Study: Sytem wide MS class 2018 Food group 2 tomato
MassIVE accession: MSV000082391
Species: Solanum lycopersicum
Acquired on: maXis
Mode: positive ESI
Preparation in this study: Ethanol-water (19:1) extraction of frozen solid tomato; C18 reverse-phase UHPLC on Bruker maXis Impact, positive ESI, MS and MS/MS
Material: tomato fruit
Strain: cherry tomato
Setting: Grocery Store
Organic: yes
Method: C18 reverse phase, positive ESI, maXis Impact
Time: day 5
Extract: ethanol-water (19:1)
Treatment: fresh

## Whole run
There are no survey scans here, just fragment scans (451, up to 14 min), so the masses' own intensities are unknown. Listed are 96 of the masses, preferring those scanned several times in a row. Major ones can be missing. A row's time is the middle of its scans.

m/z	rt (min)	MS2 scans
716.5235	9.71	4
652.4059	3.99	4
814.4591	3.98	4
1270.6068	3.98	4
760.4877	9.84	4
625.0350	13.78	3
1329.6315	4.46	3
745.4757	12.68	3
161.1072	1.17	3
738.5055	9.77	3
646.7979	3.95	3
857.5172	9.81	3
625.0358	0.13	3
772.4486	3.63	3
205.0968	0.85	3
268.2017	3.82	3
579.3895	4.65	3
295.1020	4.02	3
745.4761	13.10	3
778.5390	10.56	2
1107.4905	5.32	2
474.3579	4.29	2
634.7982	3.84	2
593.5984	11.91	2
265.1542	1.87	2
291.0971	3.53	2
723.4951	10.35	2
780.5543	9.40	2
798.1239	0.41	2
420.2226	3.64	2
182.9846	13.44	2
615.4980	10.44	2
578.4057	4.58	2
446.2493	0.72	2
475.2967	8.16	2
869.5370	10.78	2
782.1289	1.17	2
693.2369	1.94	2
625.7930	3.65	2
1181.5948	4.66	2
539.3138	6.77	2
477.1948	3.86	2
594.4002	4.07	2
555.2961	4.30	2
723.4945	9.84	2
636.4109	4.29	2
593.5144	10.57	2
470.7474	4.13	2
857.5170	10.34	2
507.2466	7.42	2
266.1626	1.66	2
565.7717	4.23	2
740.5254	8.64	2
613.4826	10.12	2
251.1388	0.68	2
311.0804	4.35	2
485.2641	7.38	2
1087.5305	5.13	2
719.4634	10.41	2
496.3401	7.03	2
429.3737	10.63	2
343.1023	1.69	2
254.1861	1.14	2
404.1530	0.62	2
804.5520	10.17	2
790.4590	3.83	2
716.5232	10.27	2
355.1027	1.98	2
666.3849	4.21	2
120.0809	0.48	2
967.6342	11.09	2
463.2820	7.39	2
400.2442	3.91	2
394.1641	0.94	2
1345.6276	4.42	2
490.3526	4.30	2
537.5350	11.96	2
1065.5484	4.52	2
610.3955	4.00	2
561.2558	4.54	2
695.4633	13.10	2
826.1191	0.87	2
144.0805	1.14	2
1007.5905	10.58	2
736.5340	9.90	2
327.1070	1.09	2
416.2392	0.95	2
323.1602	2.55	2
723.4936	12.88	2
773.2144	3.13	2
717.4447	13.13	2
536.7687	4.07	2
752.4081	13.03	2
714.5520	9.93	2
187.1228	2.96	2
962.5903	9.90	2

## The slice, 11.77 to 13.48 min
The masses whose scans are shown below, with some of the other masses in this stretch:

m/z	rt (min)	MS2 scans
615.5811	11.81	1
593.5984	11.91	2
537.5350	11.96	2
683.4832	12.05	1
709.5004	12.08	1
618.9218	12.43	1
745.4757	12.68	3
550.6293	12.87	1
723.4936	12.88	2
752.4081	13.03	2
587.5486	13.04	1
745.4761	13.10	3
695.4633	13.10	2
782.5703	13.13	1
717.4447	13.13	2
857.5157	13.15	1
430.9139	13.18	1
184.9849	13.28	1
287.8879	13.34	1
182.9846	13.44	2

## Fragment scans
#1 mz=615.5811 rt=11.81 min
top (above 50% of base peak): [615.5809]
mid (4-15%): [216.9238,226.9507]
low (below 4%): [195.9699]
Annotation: Reads as inorganic or metal-containing ion. This scan alone may not settle the call.

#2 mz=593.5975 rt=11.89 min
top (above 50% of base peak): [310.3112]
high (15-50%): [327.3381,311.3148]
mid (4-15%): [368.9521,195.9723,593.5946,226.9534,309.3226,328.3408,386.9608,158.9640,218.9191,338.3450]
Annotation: [M+H]+ of C38H76N2O2; probably CCCCCCCCCCCCCCCCCC(=O)NCCNC(=O)CCCCCCCCCCCCCCCCC or a near isomer. Class: Fatty Acyls.
Peaks:
310.3112 C20H40NO+
327.3381 C20H43N2O+
593.5946 C38H77N2O2+ (precursor)

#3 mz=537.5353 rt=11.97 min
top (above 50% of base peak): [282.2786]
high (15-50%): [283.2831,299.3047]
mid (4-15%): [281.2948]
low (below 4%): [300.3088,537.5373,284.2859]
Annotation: Tentatively N-[2-(hexadecanoylamino)ethyl]hexadecanamide, CCCCCCCCCCCCCCCC(=O)NCCNC(=O)CCCCCCCCCCCCCCC or a related isomer (C34H68N2O2, [M+H]+). Class: Fatty Acyls.
Peaks:
281.2948 C18H37N2+
282.2786 C18H36NO+
299.3047 C18H39N2O+
537.5373 C34H69N2O2+ (precursor)

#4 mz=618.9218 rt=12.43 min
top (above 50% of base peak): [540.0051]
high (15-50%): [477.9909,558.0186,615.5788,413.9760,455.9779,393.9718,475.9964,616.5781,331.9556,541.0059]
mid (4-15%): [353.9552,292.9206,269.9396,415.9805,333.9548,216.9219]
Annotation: Reads as inorganic or metal-containing ion. This scan alone may not settle the call.

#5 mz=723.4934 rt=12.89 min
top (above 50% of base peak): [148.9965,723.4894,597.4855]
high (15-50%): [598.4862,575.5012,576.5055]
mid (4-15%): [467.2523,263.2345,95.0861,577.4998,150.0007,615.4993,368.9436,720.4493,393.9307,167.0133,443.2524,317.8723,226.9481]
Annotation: Tentatively CCCCCC=CCC=CCCCCCCCC(=O)OCC(COP(=O)(O)OCC)OC(=O)CCCCCCCCCCCCCCC or a related isomer (C39H73O8P, [M+Na]+). Class: Glycerophospholipids.
Peaks:
95.0861 C7H11+
148.9965 C2H7NaO4P+
263.2345 C16H32NaO+
443.2524 C21H41NaO6P+
467.2523 C23H41NaO6P+
615.4993 C39H67O5+
723.4894 C39H73NaO8P+ (precursor)

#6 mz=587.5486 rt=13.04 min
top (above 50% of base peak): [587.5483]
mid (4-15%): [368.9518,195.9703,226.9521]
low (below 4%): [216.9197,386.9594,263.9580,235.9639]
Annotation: Reads as inorganic or metal-containing ion.

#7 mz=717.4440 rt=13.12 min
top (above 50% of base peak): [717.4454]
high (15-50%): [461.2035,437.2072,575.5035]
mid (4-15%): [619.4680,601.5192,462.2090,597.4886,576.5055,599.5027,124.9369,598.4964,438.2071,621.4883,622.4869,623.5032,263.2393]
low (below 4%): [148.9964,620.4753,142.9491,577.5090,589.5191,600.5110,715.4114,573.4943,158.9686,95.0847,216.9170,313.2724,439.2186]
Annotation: Precursor loses H3PO4 to 619.4680. Fragments with one fitting formula: 95.0847 C7H11+.

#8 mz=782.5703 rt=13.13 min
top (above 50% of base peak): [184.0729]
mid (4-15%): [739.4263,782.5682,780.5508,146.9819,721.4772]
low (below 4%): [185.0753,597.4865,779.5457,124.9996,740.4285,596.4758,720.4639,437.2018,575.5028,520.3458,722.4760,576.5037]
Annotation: Ion formula probably C44H81NO8P+. Class: Glycerophospholipids.
Peaks:
184.0729 C5H15NO4P+
782.5682 C44H81NO8P+ (precursor)

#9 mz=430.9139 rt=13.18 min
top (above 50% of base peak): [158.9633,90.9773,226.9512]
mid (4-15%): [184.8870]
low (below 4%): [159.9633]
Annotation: Reads as salt cluster ion.

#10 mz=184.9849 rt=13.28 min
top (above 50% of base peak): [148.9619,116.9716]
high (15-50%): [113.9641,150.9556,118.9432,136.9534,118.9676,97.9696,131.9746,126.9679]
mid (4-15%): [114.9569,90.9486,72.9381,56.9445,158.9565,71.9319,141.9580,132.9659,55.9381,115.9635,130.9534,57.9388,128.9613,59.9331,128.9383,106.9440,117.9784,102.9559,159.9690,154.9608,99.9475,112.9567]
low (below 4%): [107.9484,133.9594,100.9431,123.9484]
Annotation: Reads as inorganic or metal-containing ion.

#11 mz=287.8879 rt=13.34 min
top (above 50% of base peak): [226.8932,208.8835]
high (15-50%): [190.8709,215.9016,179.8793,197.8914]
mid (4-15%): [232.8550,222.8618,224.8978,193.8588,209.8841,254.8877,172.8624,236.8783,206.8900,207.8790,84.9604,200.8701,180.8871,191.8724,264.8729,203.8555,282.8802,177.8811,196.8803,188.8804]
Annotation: Reads as inorganic or metal-containing ion.

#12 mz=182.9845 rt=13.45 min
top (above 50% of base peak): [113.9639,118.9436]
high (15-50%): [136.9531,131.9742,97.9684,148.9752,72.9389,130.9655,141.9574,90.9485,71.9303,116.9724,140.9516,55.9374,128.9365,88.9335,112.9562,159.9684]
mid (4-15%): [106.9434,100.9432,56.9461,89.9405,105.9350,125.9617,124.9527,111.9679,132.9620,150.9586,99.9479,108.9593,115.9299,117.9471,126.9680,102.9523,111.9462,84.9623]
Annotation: Reads as inorganic or metal-containing ion.

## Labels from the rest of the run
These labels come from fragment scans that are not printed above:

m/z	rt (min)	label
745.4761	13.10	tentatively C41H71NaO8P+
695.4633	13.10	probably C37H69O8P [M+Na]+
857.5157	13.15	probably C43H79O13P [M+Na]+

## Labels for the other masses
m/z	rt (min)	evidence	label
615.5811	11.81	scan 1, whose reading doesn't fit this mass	unknown
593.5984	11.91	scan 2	likely CCCCCCCCCCCCCCCCCC(=O)NCCNC(=O)CCCCCCCCCCCCCCCCC or an isomer, C38H76N2O2 [M+H]+, usually a lab contaminant
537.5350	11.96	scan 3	tentatively N-[2-(hexadecanoylamino)ethyl]hexadecanamide or an isomer, C34H68N2O2 [M+H]+, usually a lab contaminant
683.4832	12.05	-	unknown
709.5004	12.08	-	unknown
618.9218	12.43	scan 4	probably an inorganic or metal-containing ion
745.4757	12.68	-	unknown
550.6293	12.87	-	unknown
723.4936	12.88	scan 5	tentatively CCCCCC=CCC=CCCCCCCCC(=O)OCC(COP(=O)(O)OCC)OC(=O)CCCCCCCCCCCCCCC or an isomer, C39H73O8P [M+Na]+
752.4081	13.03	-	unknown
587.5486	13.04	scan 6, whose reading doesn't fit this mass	unknown
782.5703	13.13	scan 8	tentatively C44H81NO8P+
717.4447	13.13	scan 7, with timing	probably [M+2Na-H]+ of the molecule that gives 695.4633 (C37H69O8P)
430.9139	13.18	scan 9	probably a salt cluster ion
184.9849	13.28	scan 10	probably an inorganic or metal-containing ion
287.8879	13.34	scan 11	probably an inorganic or metal-containing ion
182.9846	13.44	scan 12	probably an inorganic or metal-containing ion

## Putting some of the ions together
- At 13.10 min, 2 masses probably come from one molecule, C37H69O8P: 695.4633 [M+Na]+ and 717.4447 [M+2Na-H]+.